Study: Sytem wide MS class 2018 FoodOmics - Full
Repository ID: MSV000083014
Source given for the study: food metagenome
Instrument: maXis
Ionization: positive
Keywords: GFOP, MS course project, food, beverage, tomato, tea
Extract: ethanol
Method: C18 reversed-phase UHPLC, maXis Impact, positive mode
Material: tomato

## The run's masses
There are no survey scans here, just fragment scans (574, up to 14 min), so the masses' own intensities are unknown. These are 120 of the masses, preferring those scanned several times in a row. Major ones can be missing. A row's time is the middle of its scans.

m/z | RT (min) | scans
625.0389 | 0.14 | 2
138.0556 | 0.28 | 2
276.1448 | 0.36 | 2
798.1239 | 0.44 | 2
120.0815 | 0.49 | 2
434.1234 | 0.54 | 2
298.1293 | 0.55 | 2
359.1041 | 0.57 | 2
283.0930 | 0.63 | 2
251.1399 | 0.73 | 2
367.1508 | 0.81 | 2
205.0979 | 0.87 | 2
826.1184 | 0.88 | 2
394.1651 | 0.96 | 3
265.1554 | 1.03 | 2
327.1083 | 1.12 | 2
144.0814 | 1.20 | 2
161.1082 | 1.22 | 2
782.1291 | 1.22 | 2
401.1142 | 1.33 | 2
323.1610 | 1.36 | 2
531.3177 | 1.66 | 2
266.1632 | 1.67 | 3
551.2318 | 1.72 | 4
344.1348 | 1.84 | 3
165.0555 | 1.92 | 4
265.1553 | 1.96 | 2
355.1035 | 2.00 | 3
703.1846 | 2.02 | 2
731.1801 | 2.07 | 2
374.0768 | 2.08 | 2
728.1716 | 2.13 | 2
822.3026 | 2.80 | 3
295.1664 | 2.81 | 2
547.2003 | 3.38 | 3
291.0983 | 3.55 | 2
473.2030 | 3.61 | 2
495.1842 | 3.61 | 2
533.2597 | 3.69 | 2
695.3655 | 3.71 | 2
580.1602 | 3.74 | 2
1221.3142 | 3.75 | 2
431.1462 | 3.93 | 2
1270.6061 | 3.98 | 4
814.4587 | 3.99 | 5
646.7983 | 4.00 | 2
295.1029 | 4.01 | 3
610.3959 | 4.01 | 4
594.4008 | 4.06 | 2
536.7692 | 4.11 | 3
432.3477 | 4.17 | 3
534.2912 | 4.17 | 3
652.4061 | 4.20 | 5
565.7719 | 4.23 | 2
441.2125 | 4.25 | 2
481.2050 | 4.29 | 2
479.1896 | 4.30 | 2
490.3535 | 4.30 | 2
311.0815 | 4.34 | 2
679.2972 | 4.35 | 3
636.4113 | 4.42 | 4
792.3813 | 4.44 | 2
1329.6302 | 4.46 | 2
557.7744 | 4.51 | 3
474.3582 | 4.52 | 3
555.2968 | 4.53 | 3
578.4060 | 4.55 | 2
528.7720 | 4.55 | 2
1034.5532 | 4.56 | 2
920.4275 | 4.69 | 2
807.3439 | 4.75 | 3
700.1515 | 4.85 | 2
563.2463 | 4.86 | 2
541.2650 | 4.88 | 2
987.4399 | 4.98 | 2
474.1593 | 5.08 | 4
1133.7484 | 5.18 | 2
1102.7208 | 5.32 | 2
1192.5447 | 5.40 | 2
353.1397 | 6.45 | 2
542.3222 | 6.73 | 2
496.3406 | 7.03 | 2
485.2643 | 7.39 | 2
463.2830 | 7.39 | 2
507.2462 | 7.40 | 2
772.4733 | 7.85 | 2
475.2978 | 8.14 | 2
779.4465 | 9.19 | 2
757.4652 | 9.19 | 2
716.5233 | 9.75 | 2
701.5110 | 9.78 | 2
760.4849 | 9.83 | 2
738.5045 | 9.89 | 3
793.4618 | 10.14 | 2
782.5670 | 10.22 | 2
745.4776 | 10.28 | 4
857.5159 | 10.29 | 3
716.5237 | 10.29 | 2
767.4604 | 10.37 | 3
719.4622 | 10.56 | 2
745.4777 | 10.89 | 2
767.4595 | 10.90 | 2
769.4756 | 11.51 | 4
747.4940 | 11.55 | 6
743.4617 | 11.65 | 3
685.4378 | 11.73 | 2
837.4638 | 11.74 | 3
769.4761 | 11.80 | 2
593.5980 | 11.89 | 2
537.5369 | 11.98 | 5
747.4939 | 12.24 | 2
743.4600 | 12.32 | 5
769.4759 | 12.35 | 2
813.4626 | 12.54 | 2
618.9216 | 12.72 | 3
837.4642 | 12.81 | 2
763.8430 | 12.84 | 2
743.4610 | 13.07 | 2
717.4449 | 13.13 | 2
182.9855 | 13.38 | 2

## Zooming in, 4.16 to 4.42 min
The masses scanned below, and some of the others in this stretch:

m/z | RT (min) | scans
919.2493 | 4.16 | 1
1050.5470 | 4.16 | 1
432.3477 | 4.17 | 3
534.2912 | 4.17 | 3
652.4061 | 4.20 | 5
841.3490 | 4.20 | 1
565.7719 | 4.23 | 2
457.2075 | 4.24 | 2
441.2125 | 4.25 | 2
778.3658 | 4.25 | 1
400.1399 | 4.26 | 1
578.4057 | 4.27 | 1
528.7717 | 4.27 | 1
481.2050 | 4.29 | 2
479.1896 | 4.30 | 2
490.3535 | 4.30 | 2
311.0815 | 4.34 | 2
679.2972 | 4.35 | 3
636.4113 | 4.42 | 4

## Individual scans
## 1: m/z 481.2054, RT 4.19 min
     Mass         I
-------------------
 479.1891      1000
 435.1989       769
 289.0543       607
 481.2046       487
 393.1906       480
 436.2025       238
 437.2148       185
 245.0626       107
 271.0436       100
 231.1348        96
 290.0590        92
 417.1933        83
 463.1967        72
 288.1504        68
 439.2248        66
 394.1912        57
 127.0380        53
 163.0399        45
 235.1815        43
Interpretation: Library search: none. No formula scored well. Losses from the precursor: CO2 to 437.2148, CH2O2 to 435.1989.

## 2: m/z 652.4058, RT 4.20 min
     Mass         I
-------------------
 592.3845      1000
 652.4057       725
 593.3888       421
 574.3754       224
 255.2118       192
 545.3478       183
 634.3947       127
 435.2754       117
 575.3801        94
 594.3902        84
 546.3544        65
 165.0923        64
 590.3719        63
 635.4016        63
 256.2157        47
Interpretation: Ion C35H58NO10+, likely [M+H]+ of C35H57NO10; structure open. Estimated probability 0.86.
Possible structures for C35H57NO10 [M+H]+ (probability):
- CC(=O)OC1CC(CO)CNC12OC1CC3C4CCC5CC(OC6OC(CO)C(O)C(O)C6O)CCC5(C)C4CCC3(C)C1C2C (in silico) 0.21
- something else 0.79
Assigned peaks:
- m/z 652.4057 C35H58NO10+ precursor
- m/z 634.3947 C35H56NO9+
- m/z 592.3845 C33H54NO8+
- m/z 590.3719 C33H52NO8+
- m/z 574.3754 C33H52NO7+
- m/z 545.3478 C32H49O7+
- m/z 435.2754 C25H39O6+
- m/z 255.2118 C19H27+
- m/z 165.0923 C10H13O2+

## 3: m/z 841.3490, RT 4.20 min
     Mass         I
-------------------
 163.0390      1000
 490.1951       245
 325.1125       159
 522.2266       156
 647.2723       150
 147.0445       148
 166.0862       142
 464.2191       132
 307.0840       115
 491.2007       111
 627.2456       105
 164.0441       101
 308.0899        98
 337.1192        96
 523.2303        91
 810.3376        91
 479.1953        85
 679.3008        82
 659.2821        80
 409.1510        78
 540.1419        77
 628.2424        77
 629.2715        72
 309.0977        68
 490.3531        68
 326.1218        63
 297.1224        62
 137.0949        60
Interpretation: Best ion formula, uncertain: C41H53N4O15+. A better scan would help confirm this. Estimated probability 0.68.
Possible structures for C41H52N4O15 [M+H]+ (probability):
- COC(=O)C1C(=O)c2c([nH]c(Cc3[nH]c(C=O)c(C)c3CCOC3OC(CO)C(O)C(O)C3O)c2C)C1c1[nH]c(CC2NC(=O)C(C(O)CO)=C2C)c(C)c1CCC(=O)O 0.17
- something else 0.83
Assigned peaks:
- m/z 679.3008 C35H43N4O10+
- m/z 628.2424 C32H38NO12+
- m/z 523.2303 C25H35N2O10+
- m/z 522.2266 C28H32N3O7+
- m/z 490.1951 C21H32NO12+
- m/z 464.2191 C26H30N3O5+
- m/z 337.1192 C19H17N2O4+
- m/z 326.1218 C10H20N3O9+
- m/z 309.0977 C15H17O7+
- m/z 308.0899 C13H14N3O6+
- m/z 166.0862 C9H12NO2+
- m/z 163.0390 C9H7O3+
- m/z 147.0445 C9H7O2+

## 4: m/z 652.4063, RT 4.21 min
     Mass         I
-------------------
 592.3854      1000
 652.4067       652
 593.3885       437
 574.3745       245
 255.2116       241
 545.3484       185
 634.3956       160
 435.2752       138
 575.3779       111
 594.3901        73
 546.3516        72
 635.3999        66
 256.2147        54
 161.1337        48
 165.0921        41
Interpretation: Ion C35H58NO10+, likely [M+H]+ of C35H57NO10; structure open. Estimated probability 0.87.
Possible structures for C35H57NO10 [M+H]+ (probability):
- CC(=O)OC1CC(CO)CNC12OC1CC3C4CCC5CC(OC6OC(CO)C(O)C(O)C6O)CCC5(C)C4CCC3(C)C1C2C (in silico) 0.21
- something else 0.79
Assigned peaks:
- m/z 652.4067 C35H58NO10+ precursor
- m/z 634.3956 C35H56NO9+
- m/z 592.3854 C33H54NO8+
- m/z 574.3745 C33H52NO7+
- m/z 545.3484 C32H49O7+
- m/z 435.2752 C25H39O6+
- m/z 255.2116 C19H27+
- m/z 165.0921 C10H13O2+
- m/z 161.1337 C12H17+

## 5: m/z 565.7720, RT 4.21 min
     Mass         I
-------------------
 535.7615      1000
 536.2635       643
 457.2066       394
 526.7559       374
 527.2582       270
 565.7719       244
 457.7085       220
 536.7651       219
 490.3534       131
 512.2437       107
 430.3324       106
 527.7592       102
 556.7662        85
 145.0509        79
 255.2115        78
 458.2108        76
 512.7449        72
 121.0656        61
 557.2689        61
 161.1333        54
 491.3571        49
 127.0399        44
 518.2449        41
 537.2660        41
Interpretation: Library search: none. No formula scored well. Losses from the precursor: CH2O to 535.7615. Low-mass fragments fit 161.1333 C12H17+, 121.0656 C8H9O+.

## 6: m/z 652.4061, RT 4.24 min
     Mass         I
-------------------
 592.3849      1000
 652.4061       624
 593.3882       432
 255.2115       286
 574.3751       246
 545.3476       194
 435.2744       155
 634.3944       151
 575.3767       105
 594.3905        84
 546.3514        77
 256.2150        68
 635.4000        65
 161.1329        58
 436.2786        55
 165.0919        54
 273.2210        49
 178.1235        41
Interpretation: Ion C35H58NO10+, likely [M+H]+ of C35H57NO10; structure open. Estimated probability 0.87.
Possible structures for C35H57NO10 [M+H]+ (probability):
- CC(=O)OC1CC(CO)CNC12OC1CC3C4CCC5CC(OC6OC(CO)C(O)C(O)C6O)CCC5(C)C4CCC3(C)C1C2C (in silico) 0.21
- something else 0.79
Assigned peaks:
- m/z 652.4061 C35H58NO10+ precursor
- m/z 634.3944 C35H56NO9+
- m/z 592.3849 C33H54NO8+
- m/z 574.3751 C33H52NO7+
- m/z 545.3476 C32H49O7+
- m/z 435.2744 C25H39O6+
- m/z 255.2115 C19H27+
- m/z 178.1235 C11H16NO+
- m/z 165.0919 C10H13O2+
- m/z 161.1329 C12H17+

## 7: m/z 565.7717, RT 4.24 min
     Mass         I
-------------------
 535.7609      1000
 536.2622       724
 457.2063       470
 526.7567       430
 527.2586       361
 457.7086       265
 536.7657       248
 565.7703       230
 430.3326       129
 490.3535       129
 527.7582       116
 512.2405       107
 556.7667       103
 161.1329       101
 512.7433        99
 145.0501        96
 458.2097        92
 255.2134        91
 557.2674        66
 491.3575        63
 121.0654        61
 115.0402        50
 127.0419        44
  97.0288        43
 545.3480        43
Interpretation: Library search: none. No formula scored well. Losses from the precursor: CH2O to 535.7609. Low-mass fragments fit 161.1329 C12H17+, 121.0654 C8H9O+, 115.0402 C5H7O3+.

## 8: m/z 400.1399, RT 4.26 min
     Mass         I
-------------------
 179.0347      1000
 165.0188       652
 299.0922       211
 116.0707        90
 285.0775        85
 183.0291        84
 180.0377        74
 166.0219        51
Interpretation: Composition C21H22NO7+; not identified further. Estimated probability 0.96.
Assigned peaks:
- m/z 299.0922 C17H15O5+
- m/z 285.0775 C16H13O5+
- m/z 183.0291 C8H7O5+
- m/z 179.0347 C9H7O4+
- m/z 165.0188 C8H5O4+
- m/z 116.0707 C5H10NO2+

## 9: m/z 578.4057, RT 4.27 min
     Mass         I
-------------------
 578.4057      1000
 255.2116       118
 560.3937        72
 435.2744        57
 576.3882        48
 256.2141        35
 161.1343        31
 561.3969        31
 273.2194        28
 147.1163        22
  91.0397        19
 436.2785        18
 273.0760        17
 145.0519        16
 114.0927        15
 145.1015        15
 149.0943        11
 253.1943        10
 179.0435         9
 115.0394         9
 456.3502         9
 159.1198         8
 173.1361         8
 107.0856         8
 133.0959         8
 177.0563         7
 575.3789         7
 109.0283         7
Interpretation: Composition C33H56NO7+; not identified further. A better scan would help confirm this.

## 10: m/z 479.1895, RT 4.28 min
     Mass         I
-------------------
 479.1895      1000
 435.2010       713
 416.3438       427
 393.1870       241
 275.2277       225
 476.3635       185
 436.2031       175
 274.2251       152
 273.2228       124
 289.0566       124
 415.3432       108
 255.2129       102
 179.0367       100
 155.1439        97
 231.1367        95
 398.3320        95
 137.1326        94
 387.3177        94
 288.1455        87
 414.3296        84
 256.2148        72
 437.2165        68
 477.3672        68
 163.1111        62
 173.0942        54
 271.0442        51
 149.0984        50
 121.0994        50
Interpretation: Best ion formula, uncertain: C22H32NaO10+.

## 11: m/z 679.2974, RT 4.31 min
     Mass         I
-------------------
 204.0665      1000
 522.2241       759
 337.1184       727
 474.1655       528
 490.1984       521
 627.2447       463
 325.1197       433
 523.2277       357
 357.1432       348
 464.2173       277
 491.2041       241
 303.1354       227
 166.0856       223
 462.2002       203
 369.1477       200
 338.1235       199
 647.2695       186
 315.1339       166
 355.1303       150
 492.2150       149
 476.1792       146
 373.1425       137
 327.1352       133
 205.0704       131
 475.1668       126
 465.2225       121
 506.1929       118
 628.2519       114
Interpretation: Ion C35H43N4O10+, likely [M+H]+ of C35H42N4O10; structure open. Estimated probability 0.74.
Possible structures (probability):
- Hv-NCC-1, COC(=O)C1C(=O)c2c([nH]c(Cc3[nH]c(C=O)c(C)c3CCO)c2C)C1c1[nH]c(CC2NC(=O)C(C(O)CO)=C2C)c(C)c1CCC(=O)O as [M+H]+ 0.48
- COC(=O)C1C(=O)c2c([nH]c(Cc3[nH]c(C=O)c(C)c3CCO)c2C)C1c1[nH]c(CC2OC(=O)C(C3CO3)=C2C)c(C)c1CCC(=O)O as [M+NH4]+ (in silico) 0.04
- something else 0.48
Assigned peaks:
- m/z 627.2447 C34H35N4O8+
- m/z 522.2241 C28H32N3O7+
- m/z 506.1929 C27H28N3O7+
- m/z 492.2150 C27H30N3O6+
- m/z 490.1984 C27H28N3O6+
- m/z 476.1792 C23H28N2O9+•
- m/z 464.2173 C23H32N2O8+•
- m/z 373.1425 C19H21N2O6+
- m/z 369.1477 C20H21N2O5+
- m/z 355.1303 C19H19N2O5+
- m/z 337.1184 C19H17N2O4+
- m/z 327.1352 C18H19N2O4+
- m/z 325.1197 C18H17N2O4+
- m/z 315.1339 C17H19N2O4+
- m/z 303.1354 C16H19N2O4+
- m/z 204.0665 C11H10NO3+
- m/z 166.0856 C7H10N4O+•

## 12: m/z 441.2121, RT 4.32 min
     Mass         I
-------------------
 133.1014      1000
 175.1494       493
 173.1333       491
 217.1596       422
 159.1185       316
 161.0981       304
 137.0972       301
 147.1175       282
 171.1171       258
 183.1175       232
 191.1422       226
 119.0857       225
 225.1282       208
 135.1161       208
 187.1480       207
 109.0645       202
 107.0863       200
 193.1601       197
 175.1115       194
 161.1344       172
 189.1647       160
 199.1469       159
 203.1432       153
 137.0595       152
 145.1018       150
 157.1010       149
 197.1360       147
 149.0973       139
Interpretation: Composition C22H33O9+; not identified further. A better scan would help confirm this. Estimated probability 0.93.
Assigned peaks:
- m/z 225.1282 C16H17O+
- m/z 217.1596 C15H21O+
- m/z 203.1432 C14H19O+
- m/z 193.1601 C13H21O+
- m/z 189.1647 C14H21+
- m/z 187.1480 C14H19+
- m/z 183.1175 C14H15+
- m/z 175.1494 C13H19+
- m/z 175.1115 C12H15O+
- m/z 173.1333 C13H17+
- m/z 171.1171 C13H15+
- m/z 159.1185 C12H15+
- m/z 157.1010 C12H13+
- m/z 149.0973 C10H13O+
- m/z 147.1175 C11H15+
- m/z 145.1018 C11H13+
- m/z 137.0972 C9H13O+
- m/z 137.0595 C8H9O2+
- m/z 133.1014 C10H13+
- m/z 119.0857 C9H11+
- m/z 109.0645 C7H9O+
- m/z 107.0863 C8H11+

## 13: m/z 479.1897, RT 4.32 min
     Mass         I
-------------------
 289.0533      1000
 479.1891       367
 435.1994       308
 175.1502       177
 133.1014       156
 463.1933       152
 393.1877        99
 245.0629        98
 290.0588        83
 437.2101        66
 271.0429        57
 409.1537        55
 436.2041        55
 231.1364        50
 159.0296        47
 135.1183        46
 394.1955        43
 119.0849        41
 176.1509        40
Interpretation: Ion C22H32NaO10+, likely [M+Na]+ of C22H32O10; structure open. Estimated probability 0.76.
Possible structures for C22H32O10 [M+Na]+ (probability):
- CC1=CC(=O)CC(C)(C)C1C=CC(C)OC1OC(COC(=O)CC(=O)O)C(O)C(O)C1O (in silico) 0.14
- CC(=O)C=CC1C(C)=CC(OC2OC(COC(=O)CC(=O)O)C(O)C(O)C2O)CC1(C)C (in silico) 0.03
- something else 0.83
Assigned peaks:
- m/z 479.1891 C22H32NaO10+ precursor
- m/z 435.1994 C21H32NaO8+
- m/z 289.0533 C9H14NaO9+
- m/z 271.0429 C9H12NaO8+
- m/z 245.0629 C8H14NaO7+
- m/z 231.1364 C13H20NaO2+
- m/z 159.0296 C6H7O5+
- m/z 135.1183 C10H15+
- m/z 133.1014 C10H13+

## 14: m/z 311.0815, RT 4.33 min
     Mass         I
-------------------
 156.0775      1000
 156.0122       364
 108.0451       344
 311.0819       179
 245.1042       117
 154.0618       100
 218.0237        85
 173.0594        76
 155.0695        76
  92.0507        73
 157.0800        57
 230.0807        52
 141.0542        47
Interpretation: [M+H]+ of C12H14N4O4S, probably Sulfadimethoxine, COc1cc(NS(=O)(=O)c2ccc(N)cc2)nc(OC)n1. Estimated probability 0.79.
Possible structures for C12H14N4O4S [M+H]+ (probability):
- Sulfadimethoxine, COc1cc(NS(=O)(=O)c2ccc(N)cc2)nc(OC)n1 0.79
- sulphamoprine, COc1cc(OC)nc(NS(=O)(=O)c2ccc(N)cc2)n1 0.09
- Sulfadoxine, COc1ncnc(NS(=O)(=O)c2ccc(N)cc2)c1OC 0.05
- something else 0.07
Assigned peaks:
- m/z 311.0819 C12H15N4O4S+ precursor
- m/z 245.1042 C12H13N4O2+
- m/z 218.0237 C6H8N3O4S+
- m/z 156.0775 C6H10N3O2+
- m/z 156.0122 C6H6NO2S+
- m/z 154.0618 C6H8N3O2+
- m/z 108.0451 C6H6NO+
- m/z 92.0507 C6H6N+

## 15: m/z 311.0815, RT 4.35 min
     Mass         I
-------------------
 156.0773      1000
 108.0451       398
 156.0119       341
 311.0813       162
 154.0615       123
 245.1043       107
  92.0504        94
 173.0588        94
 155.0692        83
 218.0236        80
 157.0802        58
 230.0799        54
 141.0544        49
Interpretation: [M+H]+ of C12H14N4O4S, probably Sulfadimethoxine, COc1cc(NS(=O)(=O)c2ccc(N)cc2)nc(OC)n1. Estimated probability 0.79.
Possible structures for C12H14N4O4S [M+H]+ (probability):
- Sulfadimethoxine, COc1cc(NS(=O)(=O)c2ccc(N)cc2)nc(OC)n1 0.79
- sulphamoprine, COc1cc(OC)nc(NS(=O)(=O)c2ccc(N)cc2)n1 0.09
- Sulfadoxine, COc1ncnc(NS(=O)(=O)c2ccc(N)cc2)c1OC 0.05
- something else 0.07
Assigned peaks:
- m/z 311.0813 C12H15N4O4S+ precursor
- m/z 245.1043 C12H13N4O2+
- m/z 218.0236 C6H8N3O4S+
- m/z 156.0773 C6H10N3O2+
- m/z 156.0119 C6H6NO2S+
- m/z 154.0615 C6H8N3O2+
- m/z 141.0544 C7H9O3+
- m/z 108.0451 C6H6NO+
- m/z 92.0504 C6H6N+

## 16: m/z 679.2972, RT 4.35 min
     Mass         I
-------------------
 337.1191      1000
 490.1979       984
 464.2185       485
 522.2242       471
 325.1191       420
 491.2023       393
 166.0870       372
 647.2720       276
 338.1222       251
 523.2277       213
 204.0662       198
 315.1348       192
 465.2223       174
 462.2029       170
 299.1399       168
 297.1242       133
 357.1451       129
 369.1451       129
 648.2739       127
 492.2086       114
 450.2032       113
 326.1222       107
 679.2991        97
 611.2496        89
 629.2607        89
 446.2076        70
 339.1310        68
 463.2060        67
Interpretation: [M+H]+ of C35H42N4O10; best candidate, uncertain: Hv-NCC-1, COC(=O)C1C(=O)c2c([nH]c(Cc3[nH]c(C=O)c(C)c3CCO)c2C)C1c1[nH]c(CC2NC(=O)C(C(O)CO)=C2C)c(C)c1CCC(=O)O. Estimated probability 0.69. Likely class: Tetrapyrroles and derivatives.
Possible structures for C35H42N4O10 [M+H]+ (probability):
- Hv-NCC-1, COC(=O)C1C(=O)c2c([nH]c(Cc3[nH]c(C=O)c(C)c3CCO)c2C)C1c1[nH]c(CC2NC(=O)C(C(O)CO)=C2C)c(C)c1CCC(=O)O 0.69
- something else 0.31
Assigned peaks:
- m/z 679.2991 C35H43N4O10+ precursor
- m/z 647.2720 C34H39N4O9+
- m/z 629.2607 C34H37N4O8+
- m/z 522.2242 C28H32N3O7+
- m/z 490.1979 C27H28N3O6+
- m/z 464.2185 C26H30N3O5+
- m/z 462.2029 C26H28N3O5+
- m/z 450.2032 C25H28N3O5+
- m/z 446.2076 C26H28N3O4+
- m/z 369.1451 C20H21N2O5+
- m/z 357.1451 C19H21N2O5+
- m/z 337.1191 C19H17N2O4+
- m/z 325.1191 C18H17N2O4+
- m/z 315.1348 C17H19N2O4+
- m/z 299.1399 C17H19N2O3+
- m/z 297.1242 C17H17N2O3+
- m/z 204.0662 C11H10NO3+
- m/z 166.0870 C9H12NO2+

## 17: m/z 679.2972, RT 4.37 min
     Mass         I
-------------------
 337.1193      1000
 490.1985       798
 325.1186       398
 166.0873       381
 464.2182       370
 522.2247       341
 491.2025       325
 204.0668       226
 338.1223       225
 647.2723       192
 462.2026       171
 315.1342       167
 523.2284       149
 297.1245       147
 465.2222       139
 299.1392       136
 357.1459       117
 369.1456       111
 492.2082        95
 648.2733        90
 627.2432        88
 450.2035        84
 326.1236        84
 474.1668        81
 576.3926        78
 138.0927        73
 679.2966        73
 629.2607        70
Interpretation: [M+H]+ of C35H42N4O10; best candidate, uncertain: Hv-NCC-1, COC(=O)C1C(=O)c2c([nH]c(Cc3[nH]c(C=O)c(C)c3CCO)c2C)C1c1[nH]c(CC2NC(=O)C(C(O)CO)=C2C)c(C)c1CCC(=O)O. Estimated probability 0.69. Likely class: Tetrapyrroles and derivatives.
Possible structures for C35H42N4O10 [M+H]+ (probability):
- Hv-NCC-1, COC(=O)C1C(=O)c2c([nH]c(Cc3[nH]c(C=O)c(C)c3CCO)c2C)C1c1[nH]c(CC2NC(=O)C(C(O)CO)=C2C)c(C)c1CCC(=O)O 0.69
- something else 0.31
Assigned peaks:
- m/z 679.2966 C35H43N4O10+ precursor
- m/z 647.2723 C34H39N4O9+
- m/z 629.2607 C34H37N4O8+
- m/z 522.2247 C28H32N3O7+
- m/z 490.1985 C27H28N3O6+
- m/z 474.1668 C26H24N3O6+
- m/z 464.2182 C26H30N3O5+
- m/z 462.2026 C26H28N3O5+
- m/z 450.2035 C25H28N3O5+
- m/z 369.1456 C20H21N2O5+
- m/z 357.1459 C19H21N2O5+
- m/z 337.1193 C19H17N2O4+
- m/z 325.1186 C18H17N2O4+
- m/z 315.1342 C17H19N2O4+
- m/z 299.1392 C17H19N2O3+
- m/z 297.1245 C17H17N2O3+
- m/z 204.0668 C11H10NO3+
- m/z 166.0873 C9H12NO2+
- m/z 138.0927 C8H12NO+

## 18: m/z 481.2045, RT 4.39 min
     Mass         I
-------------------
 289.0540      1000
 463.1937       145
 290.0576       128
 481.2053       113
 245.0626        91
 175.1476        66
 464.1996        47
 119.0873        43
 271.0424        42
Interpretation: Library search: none. No formula scored well. Losses from the precursor: H2O to 463.1937.

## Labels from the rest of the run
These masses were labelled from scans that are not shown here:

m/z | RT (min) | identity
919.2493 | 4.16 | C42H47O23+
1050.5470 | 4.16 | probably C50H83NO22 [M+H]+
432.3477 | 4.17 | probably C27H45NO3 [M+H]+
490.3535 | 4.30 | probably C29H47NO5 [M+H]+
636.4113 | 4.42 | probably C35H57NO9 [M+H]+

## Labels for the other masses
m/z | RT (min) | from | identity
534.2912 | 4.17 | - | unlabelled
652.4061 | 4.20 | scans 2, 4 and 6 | probably C35H57NO10 [M+H]+
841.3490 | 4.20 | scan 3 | tentatively C41H53N4O15+
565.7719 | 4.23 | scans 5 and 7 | unlabelled
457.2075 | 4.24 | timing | probably [M+H]+ of the molecule that gives 479.1896 (C22H32O10)
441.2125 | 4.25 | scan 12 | probably C22H33O9+
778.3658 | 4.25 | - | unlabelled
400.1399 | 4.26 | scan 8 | C21H22NO7+
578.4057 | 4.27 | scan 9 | probably C33H56NO7+
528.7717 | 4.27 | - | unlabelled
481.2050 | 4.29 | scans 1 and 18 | unlabelled
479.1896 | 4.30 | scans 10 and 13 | probably C22H32O10 [M+Na]+
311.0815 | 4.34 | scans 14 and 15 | likely Sulfadimethoxine, C12H14N4O4S [M+H]+, often an added standard
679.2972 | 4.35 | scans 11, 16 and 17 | tentatively Hv-NCC-1, C35H42N4O10 [M+H]+

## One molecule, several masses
- At 4.30 min, 2 masses probably come from one molecule, C22H32O10: 479.1896 [M+Na]+ and 457.2075 [M+H]+.